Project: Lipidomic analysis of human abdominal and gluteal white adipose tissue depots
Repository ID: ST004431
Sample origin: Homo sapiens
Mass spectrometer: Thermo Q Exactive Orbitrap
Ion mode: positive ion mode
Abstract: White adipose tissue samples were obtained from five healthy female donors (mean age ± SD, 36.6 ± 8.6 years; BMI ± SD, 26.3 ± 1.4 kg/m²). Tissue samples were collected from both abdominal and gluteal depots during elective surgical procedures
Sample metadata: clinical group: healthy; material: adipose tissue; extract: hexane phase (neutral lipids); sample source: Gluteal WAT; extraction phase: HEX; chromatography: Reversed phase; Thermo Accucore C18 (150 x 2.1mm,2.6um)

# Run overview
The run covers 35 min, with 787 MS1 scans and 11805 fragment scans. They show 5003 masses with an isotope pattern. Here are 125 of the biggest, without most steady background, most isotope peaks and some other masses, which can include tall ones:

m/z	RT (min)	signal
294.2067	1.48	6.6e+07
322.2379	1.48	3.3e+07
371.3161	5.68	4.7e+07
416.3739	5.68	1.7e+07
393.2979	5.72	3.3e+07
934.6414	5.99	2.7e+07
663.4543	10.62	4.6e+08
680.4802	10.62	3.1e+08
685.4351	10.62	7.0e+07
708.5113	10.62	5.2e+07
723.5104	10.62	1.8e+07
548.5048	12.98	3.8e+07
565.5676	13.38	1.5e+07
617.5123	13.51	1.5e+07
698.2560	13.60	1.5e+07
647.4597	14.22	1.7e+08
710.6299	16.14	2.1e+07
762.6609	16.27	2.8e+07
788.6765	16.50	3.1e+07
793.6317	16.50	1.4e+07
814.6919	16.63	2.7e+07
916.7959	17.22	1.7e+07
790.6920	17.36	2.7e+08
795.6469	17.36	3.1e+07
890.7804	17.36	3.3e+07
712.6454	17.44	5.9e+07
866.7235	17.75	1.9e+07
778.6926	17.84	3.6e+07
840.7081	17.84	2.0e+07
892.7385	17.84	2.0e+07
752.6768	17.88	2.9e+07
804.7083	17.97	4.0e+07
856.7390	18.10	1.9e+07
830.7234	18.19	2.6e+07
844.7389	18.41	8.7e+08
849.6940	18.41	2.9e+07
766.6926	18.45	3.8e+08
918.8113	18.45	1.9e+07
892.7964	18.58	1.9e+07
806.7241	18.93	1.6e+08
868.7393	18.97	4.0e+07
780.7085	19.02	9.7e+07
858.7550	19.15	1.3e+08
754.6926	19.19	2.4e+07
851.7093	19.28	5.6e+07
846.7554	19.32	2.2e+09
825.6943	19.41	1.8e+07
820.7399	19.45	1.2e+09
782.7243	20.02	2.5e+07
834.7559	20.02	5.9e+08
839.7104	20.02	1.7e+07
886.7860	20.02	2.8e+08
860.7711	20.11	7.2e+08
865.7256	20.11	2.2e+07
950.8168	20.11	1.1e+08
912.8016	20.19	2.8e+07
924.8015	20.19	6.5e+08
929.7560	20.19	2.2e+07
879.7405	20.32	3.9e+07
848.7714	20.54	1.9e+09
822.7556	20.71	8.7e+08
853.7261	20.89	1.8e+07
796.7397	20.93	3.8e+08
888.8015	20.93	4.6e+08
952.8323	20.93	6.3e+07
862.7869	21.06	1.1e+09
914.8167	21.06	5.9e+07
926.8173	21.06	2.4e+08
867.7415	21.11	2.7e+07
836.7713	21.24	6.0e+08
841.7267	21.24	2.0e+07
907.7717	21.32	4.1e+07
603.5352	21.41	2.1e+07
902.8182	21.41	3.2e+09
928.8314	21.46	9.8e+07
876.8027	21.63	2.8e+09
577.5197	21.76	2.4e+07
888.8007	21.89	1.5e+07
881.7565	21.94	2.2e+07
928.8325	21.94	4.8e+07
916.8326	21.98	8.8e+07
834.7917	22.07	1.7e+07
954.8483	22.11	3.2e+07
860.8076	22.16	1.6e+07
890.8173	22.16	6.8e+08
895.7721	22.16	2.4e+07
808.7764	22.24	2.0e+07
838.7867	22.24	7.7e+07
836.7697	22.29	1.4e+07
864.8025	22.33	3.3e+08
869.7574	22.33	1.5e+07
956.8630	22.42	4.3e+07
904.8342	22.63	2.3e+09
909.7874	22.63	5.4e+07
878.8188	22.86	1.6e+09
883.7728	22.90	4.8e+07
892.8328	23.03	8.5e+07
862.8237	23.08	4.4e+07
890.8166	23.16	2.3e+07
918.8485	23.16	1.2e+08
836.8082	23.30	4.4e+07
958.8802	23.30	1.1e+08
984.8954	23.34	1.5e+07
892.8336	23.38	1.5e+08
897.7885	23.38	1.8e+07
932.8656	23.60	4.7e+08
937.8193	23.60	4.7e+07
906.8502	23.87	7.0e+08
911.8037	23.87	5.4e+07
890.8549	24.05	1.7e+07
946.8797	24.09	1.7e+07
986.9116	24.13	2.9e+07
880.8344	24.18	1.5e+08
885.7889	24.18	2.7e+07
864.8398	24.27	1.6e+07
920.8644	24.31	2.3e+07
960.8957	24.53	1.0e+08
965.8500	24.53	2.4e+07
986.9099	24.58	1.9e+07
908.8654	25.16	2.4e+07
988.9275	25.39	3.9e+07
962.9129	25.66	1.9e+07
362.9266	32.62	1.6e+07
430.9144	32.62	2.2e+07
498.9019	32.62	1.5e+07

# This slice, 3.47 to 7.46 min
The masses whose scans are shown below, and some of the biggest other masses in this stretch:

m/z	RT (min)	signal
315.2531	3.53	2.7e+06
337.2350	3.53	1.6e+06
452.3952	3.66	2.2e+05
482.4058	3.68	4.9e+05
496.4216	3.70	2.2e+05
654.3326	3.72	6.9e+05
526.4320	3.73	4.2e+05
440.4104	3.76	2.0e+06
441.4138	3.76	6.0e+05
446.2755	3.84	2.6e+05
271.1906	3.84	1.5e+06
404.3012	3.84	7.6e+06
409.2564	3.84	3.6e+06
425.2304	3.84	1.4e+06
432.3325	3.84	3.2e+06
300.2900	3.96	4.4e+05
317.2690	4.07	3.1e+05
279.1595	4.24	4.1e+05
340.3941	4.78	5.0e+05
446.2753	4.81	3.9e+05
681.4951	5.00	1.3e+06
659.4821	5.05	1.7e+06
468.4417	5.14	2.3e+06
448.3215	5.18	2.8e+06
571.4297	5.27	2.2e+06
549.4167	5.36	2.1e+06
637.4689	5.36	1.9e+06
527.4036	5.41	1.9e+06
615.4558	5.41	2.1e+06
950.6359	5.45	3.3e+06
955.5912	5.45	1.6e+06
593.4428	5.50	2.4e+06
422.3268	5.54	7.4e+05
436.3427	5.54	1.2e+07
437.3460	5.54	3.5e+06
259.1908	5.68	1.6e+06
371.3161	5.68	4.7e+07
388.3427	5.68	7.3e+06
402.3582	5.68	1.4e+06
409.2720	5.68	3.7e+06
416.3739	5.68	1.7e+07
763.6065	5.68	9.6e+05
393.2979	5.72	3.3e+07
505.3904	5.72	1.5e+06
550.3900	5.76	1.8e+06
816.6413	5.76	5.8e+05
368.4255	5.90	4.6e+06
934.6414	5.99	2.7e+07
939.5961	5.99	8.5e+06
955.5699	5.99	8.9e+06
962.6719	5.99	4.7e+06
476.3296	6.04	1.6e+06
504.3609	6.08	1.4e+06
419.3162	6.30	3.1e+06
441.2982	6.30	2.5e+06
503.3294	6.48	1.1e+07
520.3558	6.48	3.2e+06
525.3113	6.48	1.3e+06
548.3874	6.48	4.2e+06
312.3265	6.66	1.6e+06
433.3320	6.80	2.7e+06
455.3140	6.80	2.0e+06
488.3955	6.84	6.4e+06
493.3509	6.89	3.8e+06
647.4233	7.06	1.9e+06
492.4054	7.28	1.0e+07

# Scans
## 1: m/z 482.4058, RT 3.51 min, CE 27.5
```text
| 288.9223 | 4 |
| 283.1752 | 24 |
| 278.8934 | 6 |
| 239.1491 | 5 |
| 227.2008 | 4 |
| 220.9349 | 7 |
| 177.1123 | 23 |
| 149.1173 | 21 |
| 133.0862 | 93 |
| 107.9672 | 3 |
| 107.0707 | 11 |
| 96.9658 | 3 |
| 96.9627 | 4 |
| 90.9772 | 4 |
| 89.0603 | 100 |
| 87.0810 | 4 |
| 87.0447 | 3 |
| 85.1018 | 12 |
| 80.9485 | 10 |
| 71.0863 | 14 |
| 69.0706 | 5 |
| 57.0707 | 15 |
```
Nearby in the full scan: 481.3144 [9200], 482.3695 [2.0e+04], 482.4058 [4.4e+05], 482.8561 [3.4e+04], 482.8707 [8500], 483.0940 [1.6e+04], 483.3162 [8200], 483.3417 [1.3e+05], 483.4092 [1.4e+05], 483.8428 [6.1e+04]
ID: Likely formula C25H52O7 ([M+NH4]+, ion C25H56NO7+). Estimated probability 0.87. Class: Organooxygen compounds.
Annotated peaks:
- 57.0707 C4H9+
- 69.0706 C5H9+
- 71.0863 C5H11+
- 85.1018 C6H13+
- 87.0810 C5H11O+
- 107.0707 C4H11O3+
- 227.2008 C14H27O2+
- 239.1491 C10H23O6+
Possible structures for C25H52O7 [M+NH4]+ (probability):
- CCCCCCCCCCCCCOCCOCCOCCOCCOCCOCCO, p=15%
- CCCCCCCCCCCC(C)OCCOCCOCCOCCOCCOCCO (in silico), p=8%
- other, p=77%

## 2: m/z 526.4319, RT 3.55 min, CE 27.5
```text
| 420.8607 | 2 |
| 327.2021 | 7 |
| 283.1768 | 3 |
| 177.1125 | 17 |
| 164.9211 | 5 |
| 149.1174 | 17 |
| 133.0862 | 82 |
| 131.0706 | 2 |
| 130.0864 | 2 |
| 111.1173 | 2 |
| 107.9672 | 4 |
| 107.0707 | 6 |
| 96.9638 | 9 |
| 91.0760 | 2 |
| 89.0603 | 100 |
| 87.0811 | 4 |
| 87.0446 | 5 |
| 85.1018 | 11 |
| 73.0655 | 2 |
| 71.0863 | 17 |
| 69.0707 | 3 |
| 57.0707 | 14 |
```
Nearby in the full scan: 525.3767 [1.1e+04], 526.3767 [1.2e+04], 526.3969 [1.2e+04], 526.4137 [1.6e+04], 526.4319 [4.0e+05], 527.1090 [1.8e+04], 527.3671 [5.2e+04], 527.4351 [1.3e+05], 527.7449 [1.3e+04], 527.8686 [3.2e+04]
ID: Likely formula C27H56O8 ([M+NH4]+, ion C27H60NO8+). Estimated probability 0.87.
Annotated peaks:
- 57.0707 C4H9+
- 71.0863 C5H11+
- 85.1018 C6H13+
- 87.0446 C4H7O2+
- 87.0811 C5H11O+
- 107.0707 C4H11O3+
- 327.2021 C14H31O8+ loss of C13H29N
Possible structures for C27H56O8 [M+NH4]+ (probability):
- CCCCCCCCCCCCCOCCOCCOCCOCCOCCOCCOCCO, p=13%
- CC(C)CCCCCCCCCCOCCOCCOCCOCCOCCOCCOCCO, p=7%
- CCCCCCCCCCCC(C)OCCOCCOCCOCCOCCOCCOCCO (in silico), p=4%
- other, p=76%

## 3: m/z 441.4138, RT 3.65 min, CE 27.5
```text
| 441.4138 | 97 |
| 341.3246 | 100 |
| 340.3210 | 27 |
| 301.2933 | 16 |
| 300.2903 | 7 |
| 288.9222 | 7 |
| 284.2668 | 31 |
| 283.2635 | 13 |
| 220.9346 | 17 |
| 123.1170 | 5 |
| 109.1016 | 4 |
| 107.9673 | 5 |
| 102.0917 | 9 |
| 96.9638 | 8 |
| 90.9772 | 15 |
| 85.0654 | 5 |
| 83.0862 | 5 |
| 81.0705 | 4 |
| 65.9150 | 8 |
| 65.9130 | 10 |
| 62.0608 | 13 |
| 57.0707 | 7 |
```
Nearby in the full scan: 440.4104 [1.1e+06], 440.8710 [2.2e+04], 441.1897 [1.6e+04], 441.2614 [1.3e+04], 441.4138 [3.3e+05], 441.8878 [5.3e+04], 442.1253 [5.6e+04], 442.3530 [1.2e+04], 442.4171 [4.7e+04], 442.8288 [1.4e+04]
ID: Ion formula C27H54NO3+; adduct and structure open. The selected precursor is its M+1 isotope peak.

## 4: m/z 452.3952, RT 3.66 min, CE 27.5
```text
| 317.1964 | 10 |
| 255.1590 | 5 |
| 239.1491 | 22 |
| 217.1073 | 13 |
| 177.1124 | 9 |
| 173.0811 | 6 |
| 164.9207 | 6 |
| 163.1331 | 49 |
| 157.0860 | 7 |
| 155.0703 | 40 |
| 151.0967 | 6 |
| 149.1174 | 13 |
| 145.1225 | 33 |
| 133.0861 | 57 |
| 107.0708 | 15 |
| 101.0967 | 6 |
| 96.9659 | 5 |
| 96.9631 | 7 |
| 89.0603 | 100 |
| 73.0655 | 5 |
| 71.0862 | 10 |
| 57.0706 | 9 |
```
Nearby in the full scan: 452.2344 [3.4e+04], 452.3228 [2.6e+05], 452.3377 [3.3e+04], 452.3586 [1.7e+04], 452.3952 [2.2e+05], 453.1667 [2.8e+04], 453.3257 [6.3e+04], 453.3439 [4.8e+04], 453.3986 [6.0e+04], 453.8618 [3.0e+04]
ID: Likely formula C24H50O6 ([M+NH4]+, ion C24H54NO6+). Estimated probability 0.79. The spectrum may be mixed.
Annotated peaks:
- 57.0706 C4H9+
- 71.0862 C5H11+
- 73.0655 C4H9O+
- 101.0967 C6H13O+
- 107.0708 C4H11O3+
- 145.1225 C8H17O2+
- 151.0967 C6H15O4+
- 155.0703 C8H11O3+
- 157.0860 C8H13O3+
- 163.1331 C8H19O3+
- 173.0811 C8H13O4+
- 239.1491 C10H23O6+
Possible structures for C24H50O6 [M+NH4]+ (probability):
- CCCCCCCCCCCCCCOCCOCCOCCOCCOCCO, p=30%
- CCCCCCCCCCOCCOCCOCCOCCOCCOCCCC, p=9%
- other, p=61%

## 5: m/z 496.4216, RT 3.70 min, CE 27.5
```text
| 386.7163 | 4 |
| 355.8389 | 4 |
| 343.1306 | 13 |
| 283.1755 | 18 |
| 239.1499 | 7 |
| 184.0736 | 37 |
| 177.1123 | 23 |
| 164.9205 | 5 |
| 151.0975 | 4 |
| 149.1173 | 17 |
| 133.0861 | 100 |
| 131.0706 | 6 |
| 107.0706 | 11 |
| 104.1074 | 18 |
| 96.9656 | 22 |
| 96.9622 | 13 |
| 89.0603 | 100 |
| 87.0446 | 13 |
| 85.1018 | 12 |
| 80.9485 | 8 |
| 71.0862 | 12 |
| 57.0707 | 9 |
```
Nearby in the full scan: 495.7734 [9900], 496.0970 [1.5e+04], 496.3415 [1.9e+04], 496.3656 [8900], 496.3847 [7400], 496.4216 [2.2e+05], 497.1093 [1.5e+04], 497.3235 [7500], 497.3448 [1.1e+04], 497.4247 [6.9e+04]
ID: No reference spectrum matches. Formula: undetermined. By mass alone: 133.0861 C6H13O3+, 131.0706 C6H11O3+, 107.0706 C4H11O3+, 104.1074 C5H14NO+, 89.0603 C4H9O2+, 87.0446 C4H7O2+, 85.1018 C6H13+, 71.0862 C5H11+, 57.0707 C4H9+. Often a marker: 133.0861 (polyethylene glycol unit), 104.1074 (choline), 89.0603 (polyethylene glycol unit); isomers are possible.

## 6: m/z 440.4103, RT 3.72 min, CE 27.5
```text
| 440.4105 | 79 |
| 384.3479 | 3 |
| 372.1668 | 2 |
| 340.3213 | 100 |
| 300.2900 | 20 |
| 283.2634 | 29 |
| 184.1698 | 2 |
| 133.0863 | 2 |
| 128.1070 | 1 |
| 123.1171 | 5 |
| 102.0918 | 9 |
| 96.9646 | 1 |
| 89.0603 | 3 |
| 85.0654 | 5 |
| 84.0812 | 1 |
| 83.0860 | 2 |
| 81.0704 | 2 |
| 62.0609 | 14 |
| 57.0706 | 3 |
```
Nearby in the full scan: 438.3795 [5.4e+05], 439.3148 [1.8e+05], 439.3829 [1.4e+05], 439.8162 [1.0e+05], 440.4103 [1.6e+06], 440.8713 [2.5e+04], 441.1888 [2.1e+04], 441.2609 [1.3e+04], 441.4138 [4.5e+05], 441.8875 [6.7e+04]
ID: Likely formula C27H53NO3 ([M+H]+, ion C27H54NO3+). Estimated probability 0.98.
Annotated peaks:
- 62.0609 C2H8NO+
- 85.0654 C5H9O+
- 102.0918 C5H12NO+
- 283.2634 C18H35O2+ loss of C9H19NO
- 300.2900 C18H38NO2+ loss of C9H16O
- 340.3213 C21H42NO2+ loss of C6H12O
- 440.4105 C27H54NO3+ (precursor)
Possible structures for C27H53NO3 [M+H]+ (probability):
- CCCCCCCCCCCCCCCC(=O)OCCN1C(C)(C)CC(O)CC1(C)C (in silico), p=20%
- other, p=80%

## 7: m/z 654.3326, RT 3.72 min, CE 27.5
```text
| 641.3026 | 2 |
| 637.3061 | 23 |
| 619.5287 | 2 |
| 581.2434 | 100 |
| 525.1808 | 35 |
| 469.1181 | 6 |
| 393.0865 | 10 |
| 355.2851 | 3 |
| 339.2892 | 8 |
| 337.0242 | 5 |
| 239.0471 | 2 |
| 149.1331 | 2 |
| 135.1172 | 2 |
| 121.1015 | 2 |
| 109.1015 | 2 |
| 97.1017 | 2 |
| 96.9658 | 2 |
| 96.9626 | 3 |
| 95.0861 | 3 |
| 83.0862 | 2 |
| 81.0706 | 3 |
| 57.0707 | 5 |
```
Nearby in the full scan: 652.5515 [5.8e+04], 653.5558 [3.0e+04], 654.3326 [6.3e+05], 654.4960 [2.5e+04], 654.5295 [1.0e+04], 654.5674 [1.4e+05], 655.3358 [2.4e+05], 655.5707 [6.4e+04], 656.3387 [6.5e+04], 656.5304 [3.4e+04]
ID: Ion formula probably C33H54NO8P2+. Estimated probability 0.58.
Annotated peaks:
- 57.0707 C4H9+
- 337.0242 C11H15O8P2+
- 393.0865 C15H23O8P2+
- 469.1181 C21H27O8P2+ loss of C12H27N
- 525.1808 C25H35O8P2+ loss of C8H19N
- 581.2434 C29H43O8P2+ loss of C4H11N
- 637.3061 C33H51O8P2+ loss of NH3
Possible structures for C33H50O8P2 [M+NH4]+ (probability):
- CC(C)(C)c1ccc(OP2(=O)OCC3(CO2)COP(=O)(Oc2ccc(C(C)(C)C)cc2C(C)(C)C)OC3)c(C(C)(C)C)c1, p=28%
- other, p=72%

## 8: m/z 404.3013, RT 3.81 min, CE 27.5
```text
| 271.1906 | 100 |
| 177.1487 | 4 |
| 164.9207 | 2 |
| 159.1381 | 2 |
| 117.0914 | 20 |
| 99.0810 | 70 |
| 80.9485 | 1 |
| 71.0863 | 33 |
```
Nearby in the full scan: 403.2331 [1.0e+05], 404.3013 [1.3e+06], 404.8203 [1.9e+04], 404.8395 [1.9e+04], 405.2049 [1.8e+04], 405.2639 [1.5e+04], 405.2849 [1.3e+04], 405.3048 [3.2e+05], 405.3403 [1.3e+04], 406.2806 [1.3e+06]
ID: Ion formula C21H42NO6+; adduct and structure open. Estimated probability 1.00.
Annotated peaks:
- 71.0863 C5H11+
- 99.0810 C6H11O+
- 117.0914 C6H13O2+
- 271.1906 C15H27O4+ loss of C6H15NO2

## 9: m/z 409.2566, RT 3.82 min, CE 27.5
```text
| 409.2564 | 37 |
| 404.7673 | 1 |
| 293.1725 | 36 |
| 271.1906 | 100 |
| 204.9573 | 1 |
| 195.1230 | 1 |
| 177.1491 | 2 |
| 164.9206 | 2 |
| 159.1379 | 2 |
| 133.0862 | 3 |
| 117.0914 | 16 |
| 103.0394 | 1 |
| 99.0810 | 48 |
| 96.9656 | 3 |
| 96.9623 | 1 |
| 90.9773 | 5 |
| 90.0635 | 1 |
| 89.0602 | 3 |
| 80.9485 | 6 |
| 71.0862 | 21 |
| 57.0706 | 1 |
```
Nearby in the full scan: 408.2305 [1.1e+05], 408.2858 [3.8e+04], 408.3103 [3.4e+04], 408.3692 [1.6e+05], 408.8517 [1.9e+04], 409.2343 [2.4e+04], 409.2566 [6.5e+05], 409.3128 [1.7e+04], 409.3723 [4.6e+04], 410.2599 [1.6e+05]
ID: Elutes with scan 8, and together they fit one molecule, C21H38O6, as [M+NH4]+ there and [M+Na]+ here. Likely Tricaproin (C6:0), CCCCCC(=O)OCC(COC(=O)CCCCC)OC(=O)CCCCC (C21H38O6, [M+Na]+). Estimated probability 0.71. Class: Glycerolipids.
Annotated peaks:
- 71.0862 C5H11+ (*CCCCC)
- 99.0810 C6H11O+ (*C(=O)CCCCC)
- 117.0914 C6H13O2+ (*OC(=O)CCCCC)
- 271.1906 C15H27O4+ loss of C6H11NaO2
- 293.1725 C15H26NaO4+ loss of C6H12O2
- 409.2564 C21H38NaO6+ (precursor)
Possible structures for C21H38O6 [M+Na]+ (probability):
- Tricaproin (C6:0), CCCCCC(=O)OCC(COC(=O)CCCCC)OC(=O)CCCCC, p=71%
- 2,3-bis(2-methylpentanoyloxy)propyl 2-methylpentanoate, CCCC(C)C(=O)OCC(COC(=O)C(C)CCC)OC(=O)C(C)CCC, p=4%
- 2,3-bis(2-ethylbutanoyloxy)propyl 2-ethylbutanoate, CCC(CC)C(=O)OCC(COC(=O)C(CC)CC)OC(=O)C(CC)CC, p=4%
- other, p=21%

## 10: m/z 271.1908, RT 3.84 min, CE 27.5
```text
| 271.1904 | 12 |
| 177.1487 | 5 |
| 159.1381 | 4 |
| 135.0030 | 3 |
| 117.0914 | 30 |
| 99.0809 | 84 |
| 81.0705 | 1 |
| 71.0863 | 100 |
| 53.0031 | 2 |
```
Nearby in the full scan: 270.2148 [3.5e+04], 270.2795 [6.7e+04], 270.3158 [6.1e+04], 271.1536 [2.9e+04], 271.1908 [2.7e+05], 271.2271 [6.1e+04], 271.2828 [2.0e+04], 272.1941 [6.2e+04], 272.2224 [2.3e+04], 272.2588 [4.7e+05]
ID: Elutes with scan 9, which has this ion among its fragments, so it may be a piece broken off in the ion source. From this scan alone: Ion formula C15H27O4+; adduct and structure open. Estimated probability 0.97.
Annotated peaks:
- 71.0863 C5H11+
- 99.0809 C6H11O+ loss of C9H16O3
- 117.0914 C6H13O2+ loss of C9H14O2
- 177.1487 C9H21O3+ loss of C6H6O
- 271.1904 C15H27O4+ (precursor)

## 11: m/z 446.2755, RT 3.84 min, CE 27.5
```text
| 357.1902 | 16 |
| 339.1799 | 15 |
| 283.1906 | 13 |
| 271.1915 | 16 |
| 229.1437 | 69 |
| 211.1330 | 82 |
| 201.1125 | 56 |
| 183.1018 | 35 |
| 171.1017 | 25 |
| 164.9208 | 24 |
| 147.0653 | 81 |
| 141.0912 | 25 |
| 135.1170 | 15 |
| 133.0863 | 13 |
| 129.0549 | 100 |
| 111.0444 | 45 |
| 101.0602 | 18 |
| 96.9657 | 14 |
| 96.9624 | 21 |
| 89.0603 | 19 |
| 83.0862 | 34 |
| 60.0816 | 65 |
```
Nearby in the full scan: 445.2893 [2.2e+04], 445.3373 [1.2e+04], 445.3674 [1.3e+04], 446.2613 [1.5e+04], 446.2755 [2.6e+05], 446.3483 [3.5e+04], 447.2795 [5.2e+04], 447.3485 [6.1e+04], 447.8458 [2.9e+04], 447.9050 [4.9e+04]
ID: Ion formula C22H40NO8+; adduct and structure open. Estimated probability 0.92.
Annotated peaks:
- 83.0862 C6H11+
- 89.0603 C4H9O2+
- 101.0602 C5H9O2+
- 111.0444 C6H7O2+
- 129.0549 C6H9O3+
- 133.0863 C6H13O3+
- 141.0912 C8H13O2+
- 147.0653 C6H11O4+
- 171.1017 C9H15O3+
- 183.1018 C10H15O3+
- 201.1125 C10H17O4+
- 211.1330 C12H19O3+
- 229.1437 C12H21O4+
- 271.1915 C15H27O4+ loss of C7H13NO4
- 283.1906 C16H27O4+ loss of C6H13NO4

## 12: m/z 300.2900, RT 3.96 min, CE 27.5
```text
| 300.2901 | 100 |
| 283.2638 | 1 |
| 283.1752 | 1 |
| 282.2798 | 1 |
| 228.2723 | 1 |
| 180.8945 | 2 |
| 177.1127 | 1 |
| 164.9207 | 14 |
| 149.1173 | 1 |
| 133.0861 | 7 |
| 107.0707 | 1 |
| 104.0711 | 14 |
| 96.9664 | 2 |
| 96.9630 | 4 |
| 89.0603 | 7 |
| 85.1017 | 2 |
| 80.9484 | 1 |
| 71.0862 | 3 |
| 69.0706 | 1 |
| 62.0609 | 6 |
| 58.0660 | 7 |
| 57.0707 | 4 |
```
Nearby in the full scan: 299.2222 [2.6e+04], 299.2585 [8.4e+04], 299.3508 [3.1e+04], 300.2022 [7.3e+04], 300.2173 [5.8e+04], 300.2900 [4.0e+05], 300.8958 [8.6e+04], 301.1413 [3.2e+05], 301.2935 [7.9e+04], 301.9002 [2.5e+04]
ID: N-acylethanolamine; NAE 16:0; C18H37NO2; [M+H]+.
Annotated peaks:
- 57.0707 C4H9+
- 58.0660 C3H8N+
- 62.0609 C2H8NO+
- 69.0706 C5H9+
- 71.0862 C5H11+
- 85.1017 C6H13+
- 104.0711 C4H10NO2+ loss of C14H28
- 282.2798 C18H36NO+ loss of H2O
- 283.2638 C18H35O2+ loss of NH3
- 300.2901 C18H38NO2+ (precursor)

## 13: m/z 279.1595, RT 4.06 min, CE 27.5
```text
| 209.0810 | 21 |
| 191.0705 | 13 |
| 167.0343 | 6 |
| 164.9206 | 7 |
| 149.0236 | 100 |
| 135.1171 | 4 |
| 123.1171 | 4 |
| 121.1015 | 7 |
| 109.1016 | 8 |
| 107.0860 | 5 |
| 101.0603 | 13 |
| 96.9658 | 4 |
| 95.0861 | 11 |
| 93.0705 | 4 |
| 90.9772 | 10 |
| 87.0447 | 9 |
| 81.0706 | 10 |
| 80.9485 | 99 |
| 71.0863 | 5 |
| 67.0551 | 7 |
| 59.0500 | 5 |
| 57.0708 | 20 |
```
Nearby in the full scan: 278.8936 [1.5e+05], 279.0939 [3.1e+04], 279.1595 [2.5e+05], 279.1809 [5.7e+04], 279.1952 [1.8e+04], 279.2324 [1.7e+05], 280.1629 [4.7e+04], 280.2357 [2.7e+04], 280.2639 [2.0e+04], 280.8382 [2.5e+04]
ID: Likely formula C16H22O4 ([M+H]+, ion C16H23O4+). Estimated probability 0.93. Class: Benzene and substituted derivatives.
Annotated peaks:
- 57.0708 C4H9+
- 59.0500 C3H7O+
- 67.0551 C5H7+
- 71.0863 C5H11+
- 81.0706 C6H9+ loss of C10H14O4
- 87.0447 C4H7O2+ loss of C12H16O2
- 93.0705 C7H9+ loss of C9H14O4
- 95.0861 C7H11+ loss of C9H12O4
- 101.0603 C5H9O2+ loss of C11H14O2
- 107.0860 C8H11+ loss of C8H12O4
- 109.1016 C8H13+ loss of C8H10O4
- 149.0236 C8H5O3+ loss of C8H18O
- 167.0343 C8H7O4+ loss of C8H16
- 191.0705 C11H11O3+ loss of C5H12O
- 209.0810 C11H13O4+ loss of C5H10
Possible structures for C16H22O4 [M+H]+ (probability):
- 2-O-pentan-2-yl 1-O-propyl benzene-1,2-dicarboxylate, CCCOC(=O)c1ccccc1C(=O)OC(C)CCC, p=5%
- Dibutyl phthalate, CCCCOC(=O)c1ccccc1C(=O)OCCCC, p=4%
- Diisobutyl phthalate, CC(C)COC(=O)c1ccccc1C(=O)OCC(C)C, p=3%
- other, p=88%

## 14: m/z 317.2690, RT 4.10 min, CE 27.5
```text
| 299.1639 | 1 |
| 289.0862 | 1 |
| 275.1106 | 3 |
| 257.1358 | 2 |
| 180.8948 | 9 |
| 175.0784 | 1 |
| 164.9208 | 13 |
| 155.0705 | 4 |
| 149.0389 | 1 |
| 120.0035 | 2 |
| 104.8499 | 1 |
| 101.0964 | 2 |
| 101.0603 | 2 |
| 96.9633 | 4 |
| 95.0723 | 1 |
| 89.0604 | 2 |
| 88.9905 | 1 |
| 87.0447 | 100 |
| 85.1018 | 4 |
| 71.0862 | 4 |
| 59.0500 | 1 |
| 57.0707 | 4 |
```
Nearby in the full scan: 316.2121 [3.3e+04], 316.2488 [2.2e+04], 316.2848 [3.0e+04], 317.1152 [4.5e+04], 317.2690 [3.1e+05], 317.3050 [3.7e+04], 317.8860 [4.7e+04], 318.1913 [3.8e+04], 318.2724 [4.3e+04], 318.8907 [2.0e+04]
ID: Likely formula C18H36O4 ([M+H]+, ion C18H37O4+). Estimated probability 0.98.
Annotated peaks:
- 57.0707 C4H9+
- 71.0862 C5H11+
- 85.1018 C6H13+
- 87.0447 C4H7O2+

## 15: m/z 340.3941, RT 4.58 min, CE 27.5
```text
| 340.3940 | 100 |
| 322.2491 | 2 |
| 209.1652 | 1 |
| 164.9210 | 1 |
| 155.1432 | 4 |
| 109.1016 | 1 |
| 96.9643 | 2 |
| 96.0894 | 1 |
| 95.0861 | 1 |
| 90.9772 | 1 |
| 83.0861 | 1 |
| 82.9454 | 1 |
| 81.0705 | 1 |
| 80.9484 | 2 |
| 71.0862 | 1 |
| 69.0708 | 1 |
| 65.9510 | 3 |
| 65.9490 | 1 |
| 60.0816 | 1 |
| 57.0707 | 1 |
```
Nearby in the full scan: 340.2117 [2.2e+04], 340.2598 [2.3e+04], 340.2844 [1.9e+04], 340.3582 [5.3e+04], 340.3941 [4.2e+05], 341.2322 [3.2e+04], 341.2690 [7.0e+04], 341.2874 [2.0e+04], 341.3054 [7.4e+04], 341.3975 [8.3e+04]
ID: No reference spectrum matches. Formula: undetermined. By mass alone: 109.1016 C8H13+, 95.0861 C7H11+, 83.0861 C6H11+, 81.0705 C6H9+, 71.0862 C5H11+, 69.0708 C5H9+, 60.0816 C3H10N+, 57.0707 C4H9+.

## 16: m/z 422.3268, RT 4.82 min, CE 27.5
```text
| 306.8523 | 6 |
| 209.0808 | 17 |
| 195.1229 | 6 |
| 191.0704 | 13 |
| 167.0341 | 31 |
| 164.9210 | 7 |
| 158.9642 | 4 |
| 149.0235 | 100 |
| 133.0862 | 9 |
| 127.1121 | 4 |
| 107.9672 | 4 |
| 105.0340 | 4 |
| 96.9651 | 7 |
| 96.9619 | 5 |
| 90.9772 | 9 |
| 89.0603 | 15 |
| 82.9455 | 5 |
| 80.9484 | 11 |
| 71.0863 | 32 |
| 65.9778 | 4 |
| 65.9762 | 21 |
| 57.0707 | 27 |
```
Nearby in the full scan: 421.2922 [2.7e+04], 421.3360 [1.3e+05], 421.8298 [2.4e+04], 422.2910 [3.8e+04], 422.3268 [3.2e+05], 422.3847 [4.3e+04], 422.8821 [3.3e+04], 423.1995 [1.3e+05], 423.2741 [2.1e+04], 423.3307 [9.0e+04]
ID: Likely formula C25H40O4 ([M+NH4]+, ion C25H44NO4+). Estimated probability 0.96. Class: Benzene and substituted derivatives.
Annotated peaks:
- 57.0707 C4H9+
- 71.0863 C5H11+
- 127.1121 C8H15O+
- 149.0235 C8H5O3+
- 167.0341 C8H7O4+
- 191.0704 C11H11O3+
- 209.0808 C11H13O4+
Possible structures for C25H40O4 [M+NH4]+ (probability):
- 1-O-propyl 4-O-tetradecyl benzene-1,4-dicarboxylate, CCCCCCCCCCCCCCOC(=O)c1ccc(C(=O)OCCC)cc1, p=19%
- other, p=81%

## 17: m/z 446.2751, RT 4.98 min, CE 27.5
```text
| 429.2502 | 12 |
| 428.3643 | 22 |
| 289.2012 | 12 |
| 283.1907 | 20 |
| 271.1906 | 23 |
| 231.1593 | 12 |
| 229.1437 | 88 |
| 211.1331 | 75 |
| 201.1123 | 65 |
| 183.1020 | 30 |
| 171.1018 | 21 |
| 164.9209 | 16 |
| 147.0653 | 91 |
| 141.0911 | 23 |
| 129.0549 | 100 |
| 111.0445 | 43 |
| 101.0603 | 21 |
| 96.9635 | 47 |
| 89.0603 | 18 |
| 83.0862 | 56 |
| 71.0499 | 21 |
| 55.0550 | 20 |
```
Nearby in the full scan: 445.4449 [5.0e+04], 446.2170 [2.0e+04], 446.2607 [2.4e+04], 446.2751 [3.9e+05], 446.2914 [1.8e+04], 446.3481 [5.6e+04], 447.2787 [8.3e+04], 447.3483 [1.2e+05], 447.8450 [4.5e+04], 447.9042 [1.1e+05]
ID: Likely formula C22H36O8 ([M+NH4]+, ion C22H40NO8+). Estimated probability 0.90.
Annotated peaks:
- 55.0550 C4H7+
- 71.0499 C4H7O+
- 83.0862 C6H11+
- 89.0603 C4H9O2+
- 101.0603 C5H9O2+
- 111.0445 C6H7O2+
- 129.0549 C6H9O3+
- 141.0911 C8H13O2+
- 147.0653 C6H11O4+
- 171.1018 C9H15O3+
- 183.1020 C10H15O3+
- 201.1123 C10H17O4+
- 211.1331 C12H19O3+
- 229.1437 C12H21O4+
- 231.1593 C12H23O4+
- 271.1906 C15H27O4+ loss of C7H13NO4
- 283.1907 C16H27O4+ loss of C6H13NO4
- 289.2012 C15H29O5+ loss of C7H11NO3
- 429.2502 C22H37O8+ loss of NH3
Possible structures for C22H36O8 [M+NH4]+ (probability):
- O=C1CCCCC(=O)OCCCCOC(=O)CCCCC(=O)OCCCCCCO1 (in silico), p=9%
- CC1(C)COC(=O)CCCCC(=O)OCC(C)(C)COC(=O)CCCCC(=O)OC1, p=4%
- O=C1CCCCCCC(=O)OCCCCOC(=O)CCCCC(=O)OCCCCO1 (in silico), p=3%
- other, p=84%

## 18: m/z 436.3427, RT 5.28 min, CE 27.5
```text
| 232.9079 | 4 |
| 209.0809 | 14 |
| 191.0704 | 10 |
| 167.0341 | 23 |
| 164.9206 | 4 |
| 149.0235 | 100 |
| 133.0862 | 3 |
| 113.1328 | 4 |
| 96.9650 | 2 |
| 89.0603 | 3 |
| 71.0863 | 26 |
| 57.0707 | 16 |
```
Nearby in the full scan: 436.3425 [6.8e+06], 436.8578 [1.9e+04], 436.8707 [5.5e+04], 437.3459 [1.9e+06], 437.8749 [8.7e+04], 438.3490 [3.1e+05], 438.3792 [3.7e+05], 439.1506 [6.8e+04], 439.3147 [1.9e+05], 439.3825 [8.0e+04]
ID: Likely formula C26H42O4 ([M+NH4]+, ion C26H46NO4+). Estimated probability 0.91.
Annotated peaks:
- 57.0707 C4H9+
- 71.0863 C5H11+
- 149.0235 C8H5O3+
- 167.0341 C8H7O4+
- 191.0704 C11H11O3+
- 209.0809 C11H13O4+
Possible structures for C26H42O4 [M+NH4]+ (probability):
- Dinonyl phthalate, CCCCCCCCCOC(=O)c1ccccc1C(=O)OCCCCCCCCC, p=11%
- Octyl decyl phthalate, CCCCCCCCCCOC(=O)c1ccccc1C(=O)OCCCCCCCC, p=5%
- 1-O-heptyl 2-O-undecyl benzene-1,2-dicarboxylate, CCCCCCCCCCCOC(=O)c1ccccc1C(=O)OCCCCCCC, p=4%
- bis(2-ethylheptyl) benzene-1,2-dicarboxylate, CCCCCC(CC)COC(=O)c1ccccc1C(=O)OCC(CC)CCCCC, p=3%
- other, p=77%

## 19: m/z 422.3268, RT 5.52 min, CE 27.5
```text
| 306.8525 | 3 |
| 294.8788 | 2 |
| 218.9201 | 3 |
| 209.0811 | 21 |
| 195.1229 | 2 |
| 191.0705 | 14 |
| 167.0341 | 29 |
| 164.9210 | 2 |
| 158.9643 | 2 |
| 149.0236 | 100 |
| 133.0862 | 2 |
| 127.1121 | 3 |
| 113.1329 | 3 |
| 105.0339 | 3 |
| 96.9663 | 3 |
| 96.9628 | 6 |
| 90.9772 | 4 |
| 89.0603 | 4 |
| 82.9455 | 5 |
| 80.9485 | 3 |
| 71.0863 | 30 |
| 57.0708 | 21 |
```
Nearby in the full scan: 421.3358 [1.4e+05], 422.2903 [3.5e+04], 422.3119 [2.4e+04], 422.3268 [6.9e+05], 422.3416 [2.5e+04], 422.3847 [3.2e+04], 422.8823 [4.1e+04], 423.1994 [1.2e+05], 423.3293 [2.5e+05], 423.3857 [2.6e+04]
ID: Likely formula C25H40O4 ([M+NH4]+, ion C25H44NO4+). Estimated probability 0.98.
Annotated peaks:
- 57.0708 C4H9+
- 71.0863 C5H11+
- 149.0236 C8H5O3+
- 167.0341 C8H7O4+
- 191.0705 C11H11O3+
- 209.0811 C11H13O4+
Possible structures for C25H40O4 [M+NH4]+ (probability):
- 1-O-propyl 4-O-tetradecyl benzene-1,4-dicarboxylate, CCCCCCCCCCCCCCOC(=O)c1ccc(C(=O)OCCC)cc1, p=19%
- other, p=81%

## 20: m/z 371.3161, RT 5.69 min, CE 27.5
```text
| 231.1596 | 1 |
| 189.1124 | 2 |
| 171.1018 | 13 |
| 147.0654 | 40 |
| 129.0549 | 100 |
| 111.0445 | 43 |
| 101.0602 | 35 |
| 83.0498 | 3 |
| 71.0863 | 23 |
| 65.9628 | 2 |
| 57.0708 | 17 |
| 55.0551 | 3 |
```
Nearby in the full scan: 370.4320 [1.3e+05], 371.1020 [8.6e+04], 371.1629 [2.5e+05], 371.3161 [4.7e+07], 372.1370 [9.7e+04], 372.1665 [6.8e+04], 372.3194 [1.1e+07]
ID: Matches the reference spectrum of Di(2-ethylhexyl) adipate. Formula C22H42O4, ion [M+H]+, structure CCCCC(CC)COC(=O)CCCCC(=O)OCC(CC)CCCC. Belongs to Lipids and lipid-like molecules > Fatty Acyls.
Annotated peaks:
- 55.0551 C4H7+
- 57.0708 C4H9+ (*CCCC)
- 71.0863 C5H11+
- 83.0498 C5H7O+
- 101.0602 C5H9O2+
- 111.0445 C6H7O2+
- 129.0549 C6H9O3+
- 147.0654 C6H11O4+

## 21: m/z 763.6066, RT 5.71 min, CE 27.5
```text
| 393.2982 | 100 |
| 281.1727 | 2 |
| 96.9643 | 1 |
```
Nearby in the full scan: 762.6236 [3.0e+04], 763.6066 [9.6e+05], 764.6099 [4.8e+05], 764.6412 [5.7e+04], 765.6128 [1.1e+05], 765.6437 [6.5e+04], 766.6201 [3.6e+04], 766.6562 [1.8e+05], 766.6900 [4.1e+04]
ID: Appears at about the same time as scan 20, and the two masses fit one molecule, C22H42O4, as [M+H]+ there and [2M+Na]+ here. That would make the ion C44H84NaO8+.
Annotated peaks:
- 393.2982 C22H42NaO4+

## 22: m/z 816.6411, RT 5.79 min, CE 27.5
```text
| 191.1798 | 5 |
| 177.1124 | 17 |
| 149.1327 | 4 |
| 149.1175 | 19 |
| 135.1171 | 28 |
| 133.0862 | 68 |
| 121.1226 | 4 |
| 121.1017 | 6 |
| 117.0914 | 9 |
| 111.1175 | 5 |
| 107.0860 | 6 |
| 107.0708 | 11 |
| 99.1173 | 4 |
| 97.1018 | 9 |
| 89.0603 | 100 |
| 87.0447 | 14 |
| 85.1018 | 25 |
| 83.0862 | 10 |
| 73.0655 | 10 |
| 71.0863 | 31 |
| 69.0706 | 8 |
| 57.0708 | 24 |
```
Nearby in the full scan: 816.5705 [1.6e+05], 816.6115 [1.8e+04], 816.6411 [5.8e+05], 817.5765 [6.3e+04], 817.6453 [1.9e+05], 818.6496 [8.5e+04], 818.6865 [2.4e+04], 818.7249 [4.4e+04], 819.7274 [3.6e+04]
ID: Likely formula C42H86O13 ([M+NH4]+, ion C42H90NO13+). Estimated probability 0.94.
Annotated peaks:
- 57.0708 C4H9+
- 69.0706 C5H9+
- 71.0863 C5H11+
- 73.0655 C4H9O+
- 83.0862 C6H11+
- 85.1018 C6H13+
- 87.0447 C4H7O2+
- 89.0603 C4H9O2+
- 97.1018 C7H13+
- 107.0708 C4H11O3+
- 107.0860 C8H11+
- 111.1175 C8H15+
- 117.0914 C6H13O2+
- 133.0862 C6H13O3+
- 177.1124 C8H17O4+
- 191.1798 C14H23+
Possible structures for C42H86O13 [M+NH4]+ (probability):
- CCCCCCCCCCCCCCCCCCOCCOCCOCCOCCOCCOCCOCCOCCOCCOCCOCCOCCO, p=49%
- other, p=51%

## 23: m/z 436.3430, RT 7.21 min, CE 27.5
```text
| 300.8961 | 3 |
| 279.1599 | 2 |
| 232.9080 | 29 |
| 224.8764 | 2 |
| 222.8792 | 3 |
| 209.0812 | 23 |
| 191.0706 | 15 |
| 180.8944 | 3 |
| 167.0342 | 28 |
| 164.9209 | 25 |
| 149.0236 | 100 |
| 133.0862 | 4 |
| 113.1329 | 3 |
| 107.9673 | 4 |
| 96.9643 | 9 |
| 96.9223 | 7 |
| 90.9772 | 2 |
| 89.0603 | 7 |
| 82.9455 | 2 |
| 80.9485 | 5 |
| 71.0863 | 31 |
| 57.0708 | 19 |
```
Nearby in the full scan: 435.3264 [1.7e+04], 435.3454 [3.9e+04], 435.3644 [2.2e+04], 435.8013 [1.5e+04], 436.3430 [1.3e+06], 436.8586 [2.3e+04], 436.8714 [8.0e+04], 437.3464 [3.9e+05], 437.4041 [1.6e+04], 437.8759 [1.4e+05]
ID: Tentatively Diisononyl phthalate, CC(C)CCCCCCOC(=O)c1ccccc1C(=O)OCCCCCCC(C)C or a related isomer (C26H42O4, [M+NH4]+). Estimated probability 0.67.
Annotated peaks:
- 57.0708 C4H9+
- 71.0863 C5H11+
- 149.0236 C8H5O3+
- 167.0342 C8H7O4+
- 191.0706 C11H11O3+
- 209.0812 C11H13O4+
Possible structures for C26H42O4 [M+NH4]+ (probability):
- Diisononyl phthalate, CC(C)CCCCCCOC(=O)c1ccccc1C(=O)OCCCCCCC(C)C, p=27%
- 3-O-pentadecyl 1-O-propyl benzene-1,3-dicarboxylate, CCCCCCCCCCCCCCCOC(=O)c1cccc(C(=O)OCCC)c1, p=3%
- Dinonyl phthalate, CCCCCCCCCOC(=O)c1ccccc1C(=O)OCCCCCCCCC, p=3%
- Octyl decyl phthalate, CCCCCCCCCCOC(=O)c1ccccc1C(=O)OCCCCCCCC, p=3%
- other, p=64%

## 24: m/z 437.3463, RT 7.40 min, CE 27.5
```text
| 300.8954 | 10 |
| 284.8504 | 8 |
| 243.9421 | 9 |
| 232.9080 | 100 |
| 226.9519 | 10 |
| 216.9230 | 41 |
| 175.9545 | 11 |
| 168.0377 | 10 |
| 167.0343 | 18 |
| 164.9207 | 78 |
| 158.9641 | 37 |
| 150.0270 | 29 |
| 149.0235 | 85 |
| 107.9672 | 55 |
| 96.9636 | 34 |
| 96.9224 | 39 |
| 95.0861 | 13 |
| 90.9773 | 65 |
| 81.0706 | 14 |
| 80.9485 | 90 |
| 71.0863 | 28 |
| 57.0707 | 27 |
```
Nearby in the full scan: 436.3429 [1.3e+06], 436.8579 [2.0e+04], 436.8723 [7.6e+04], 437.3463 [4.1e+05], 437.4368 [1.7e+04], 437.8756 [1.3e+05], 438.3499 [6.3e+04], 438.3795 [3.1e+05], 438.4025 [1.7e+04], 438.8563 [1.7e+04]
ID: Ion formula C26H46NO4+; adduct and structure open. The selected precursor is its M+1 isotope peak.

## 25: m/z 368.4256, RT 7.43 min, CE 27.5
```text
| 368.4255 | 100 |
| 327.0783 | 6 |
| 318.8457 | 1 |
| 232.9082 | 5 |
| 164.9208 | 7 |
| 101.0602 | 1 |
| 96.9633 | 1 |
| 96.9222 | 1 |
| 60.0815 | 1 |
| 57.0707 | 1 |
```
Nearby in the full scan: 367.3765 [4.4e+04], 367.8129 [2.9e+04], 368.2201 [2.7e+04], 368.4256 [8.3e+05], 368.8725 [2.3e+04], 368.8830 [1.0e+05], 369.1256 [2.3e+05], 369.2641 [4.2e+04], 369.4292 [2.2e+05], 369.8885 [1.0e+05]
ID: Ion formula probably C25H54N+.

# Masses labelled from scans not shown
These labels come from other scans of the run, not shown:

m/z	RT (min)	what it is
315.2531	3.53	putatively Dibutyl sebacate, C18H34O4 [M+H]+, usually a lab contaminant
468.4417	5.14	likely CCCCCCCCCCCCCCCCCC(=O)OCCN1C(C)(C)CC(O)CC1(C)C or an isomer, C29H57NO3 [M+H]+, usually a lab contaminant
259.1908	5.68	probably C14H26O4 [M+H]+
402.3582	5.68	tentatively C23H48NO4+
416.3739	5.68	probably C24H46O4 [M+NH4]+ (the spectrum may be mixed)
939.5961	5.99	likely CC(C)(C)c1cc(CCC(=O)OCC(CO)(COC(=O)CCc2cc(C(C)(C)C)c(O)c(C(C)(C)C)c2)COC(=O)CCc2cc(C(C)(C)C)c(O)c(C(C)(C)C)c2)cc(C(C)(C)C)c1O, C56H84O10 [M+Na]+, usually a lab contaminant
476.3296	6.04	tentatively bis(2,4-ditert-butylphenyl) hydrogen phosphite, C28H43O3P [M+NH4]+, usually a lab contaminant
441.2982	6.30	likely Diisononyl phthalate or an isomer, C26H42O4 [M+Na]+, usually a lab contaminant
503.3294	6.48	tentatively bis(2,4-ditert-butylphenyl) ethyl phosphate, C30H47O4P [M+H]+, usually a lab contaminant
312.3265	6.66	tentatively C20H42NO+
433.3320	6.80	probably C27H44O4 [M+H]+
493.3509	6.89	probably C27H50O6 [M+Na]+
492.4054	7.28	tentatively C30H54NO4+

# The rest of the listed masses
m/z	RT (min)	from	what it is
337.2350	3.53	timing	probably [M+Na]+ of the molecule that gives 315.2531 (putatively Dibutyl sebacate), usually a lab contaminant
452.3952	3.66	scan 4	probably C24H50O6 [M+NH4]+ (the spectrum may be mixed)
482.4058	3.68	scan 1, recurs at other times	probably C25H52O7 [M+NH4]+ (perhaps background, or a peak's tail)
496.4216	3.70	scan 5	not assigned
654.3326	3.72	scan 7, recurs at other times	tentatively C33H54NO8P2+ (perhaps background, or a peak's tail)
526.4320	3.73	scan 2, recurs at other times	probably C27H56O8 [M+NH4]+ (perhaps background, or a peak's tail)
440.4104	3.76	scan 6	probably C27H53NO3 [M+H]+
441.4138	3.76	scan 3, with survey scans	probably an isotope peak of 440.4104
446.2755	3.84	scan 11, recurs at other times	C22H40NO8+ (perhaps background, or a peak's tail)
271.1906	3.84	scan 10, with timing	C15H27O4+, probably an in-source fragment of the molecule that gives 409.2564 (likely Tricaproin (C6:0)), often an added standard
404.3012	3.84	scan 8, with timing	probably [M+NH4]+ of the molecule that gives 409.2564 (likely Tricaproin (C6:0)), often an added standard
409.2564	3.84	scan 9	likely Tricaproin (C6:0), C21H38O6 [M+Na]+, often an added standard
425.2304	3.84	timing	probably [M+K]+ of the molecule that gives 409.2564 (likely Tricaproin (C6:0)), often an added standard
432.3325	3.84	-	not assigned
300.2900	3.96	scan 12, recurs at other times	NAE 16:0, C18H37NO2 [M+H]+ (perhaps background, or a peak's tail)
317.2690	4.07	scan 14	probably C18H36O4 [M+H]+
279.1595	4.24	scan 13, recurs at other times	probably C16H22O4 [M+H]+ (perhaps background, or a peak's tail)
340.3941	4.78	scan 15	not assigned
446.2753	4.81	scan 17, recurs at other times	probably C22H36O8 [M+NH4]+ (perhaps background, or a peak's tail)
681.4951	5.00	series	likely an ethoxylated polymer, in a series with steps of C2H4O
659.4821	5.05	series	likely an ethoxylated polymer, in a series with steps of C2H4O
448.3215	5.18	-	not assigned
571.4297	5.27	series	likely an ethoxylated polymer, in a series with steps of C2H4O
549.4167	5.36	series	likely an ethoxylated polymer, in a series with steps of C2H4O
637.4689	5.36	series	likely an ethoxylated polymer, in a series with steps of C2H4O
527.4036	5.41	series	likely an ethoxylated polymer, in a series with steps of C2H4O
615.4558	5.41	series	likely an ethoxylated polymer, in a series with steps of C2H4O
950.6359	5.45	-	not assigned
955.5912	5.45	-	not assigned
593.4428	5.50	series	likely an ethoxylated polymer, in a series with steps of C2H4O
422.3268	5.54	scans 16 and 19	probably C25H40O4 [M+NH4]+
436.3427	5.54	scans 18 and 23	tentatively Diisononyl phthalate or an isomer, C26H42O4 [M+NH4]+, usually a lab contaminant
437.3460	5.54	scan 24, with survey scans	probably an isotope peak of 436.3427
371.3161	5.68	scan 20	putatively Di(2-ethylhexyl) adipate, C22H42O4 [M+H]+, usually a lab contaminant
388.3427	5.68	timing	probably [M+NH4]+ of the molecule that gives 371.3161 (putatively Di(2-ethylhexyl) adipate), usually a lab contaminant
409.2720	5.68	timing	probably [M+K]+ of the molecule that gives 371.3161 (putatively Di(2-ethylhexyl) adipate), usually a lab contaminant
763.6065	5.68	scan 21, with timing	probably [2M+Na]+ of the molecule that gives 371.3161 (putatively Di(2-ethylhexyl) adipate), usually a lab contaminant
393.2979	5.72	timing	probably [M+Na]+ of the molecule that gives 371.3161 (putatively Di(2-ethylhexyl) adipate), usually a lab contaminant
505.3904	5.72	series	likely an ethoxylated polymer, in a series with steps of C2H4O
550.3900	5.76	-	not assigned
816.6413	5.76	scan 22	probably C42H86O13 [M+NH4]+
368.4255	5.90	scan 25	tentatively C25H54N+
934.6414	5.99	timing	probably [M+NH4]+ of the molecule that gives 939.5961 (C56H84O10), usually a lab contaminant
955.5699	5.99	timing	probably [M+K]+ of the molecule that gives 939.5961 (C56H84O10), usually a lab contaminant
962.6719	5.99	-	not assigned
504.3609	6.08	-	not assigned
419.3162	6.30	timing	probably [M+H]+ of the molecule that gives 441.2982 (likely Diisononyl phthalate or an isomer), usually a lab contaminant
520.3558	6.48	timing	probably [M+NH4]+ of the molecule that gives 503.3294 (tentatively bis(2,4-ditert-butylphenyl) ethyl phosphate), usually a lab contaminant
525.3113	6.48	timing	probably [M+Na]+ of the molecule that gives 503.3294 (tentatively bis(2,4-ditert-butylphenyl) ethyl phosphate), usually a lab contaminant
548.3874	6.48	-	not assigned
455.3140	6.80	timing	probably [M+Na]+ of the molecule that gives 433.3320 (C27H44O4)
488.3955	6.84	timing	probably [M+NH4]+ of the molecule that gives 493.3509 (C27H50O6)
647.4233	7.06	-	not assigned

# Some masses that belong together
- At 3.53 min, 2 masses probably come from one molecule, putatively Dibutyl sebacate (C18H34O4), usually a lab contaminant: 315.2531 [M+H]+ and 337.2350 [M+Na]+.
- At 3.84 min, 4 masses probably come from one molecule, likely Tricaproin (C6:0) (C21H38O6), often an added standard: 409.2564 [M+Na]+, 404.3012 [M+NH4]+, 425.2304 [M+K]+ and 271.1906 fragment.
- At 5.68 min, 5 masses probably come from one molecule, putatively Di(2-ethylhexyl) adipate (C22H42O4), usually a lab contaminant: 371.3161 [M+H]+, 393.2979 [M+Na]+, 388.3427 [M+NH4]+, 409.2720 [M+K]+ and 763.6065 [2M+Na]+.
- At 5.99 min, 3 masses probably come from one molecule, likely CC(C)(C)c1cc(CCC(=O)OCC(CO)(COC(=O)CCc2cc(C(C)(C)C)c(O)c(C(C)(C)C)c2)COC(=O)CCc2cc(C(C)(C)C)c(O)c(C(C)(C)C)c2)cc(C(C)(C)C)c1O (C56H84O10), usually a lab contaminant: 939.5961 [M+Na]+, 934.6414 [M+NH4]+ and 955.5699 [M+K]+.
- At 6.30 min, 2 masses probably come from one molecule, likely Diisononyl phthalate or an isomer (C26H42O4), usually a lab contaminant: 441.2982 [M+Na]+ and 419.3162 [M+H]+.
- At 6.48 min, 3 masses probably come from one molecule, tentatively bis(2,4-ditert-butylphenyl) ethyl phosphate (C30H47O4P), usually a lab contaminant: 503.3294 [M+H]+, 525.3113 [M+Na]+ and 520.3558 [M+NH4]+.
- At 6.80 min, 2 masses probably come from one molecule, C27H44O4: 433.3320 [M+H]+ and 455.3140 [M+Na]+.
- At 6.89 min, 2 masses probably come from one molecule, C27H50O6: 493.3509 [M+Na]+ and 488.3955 [M+NH4]+.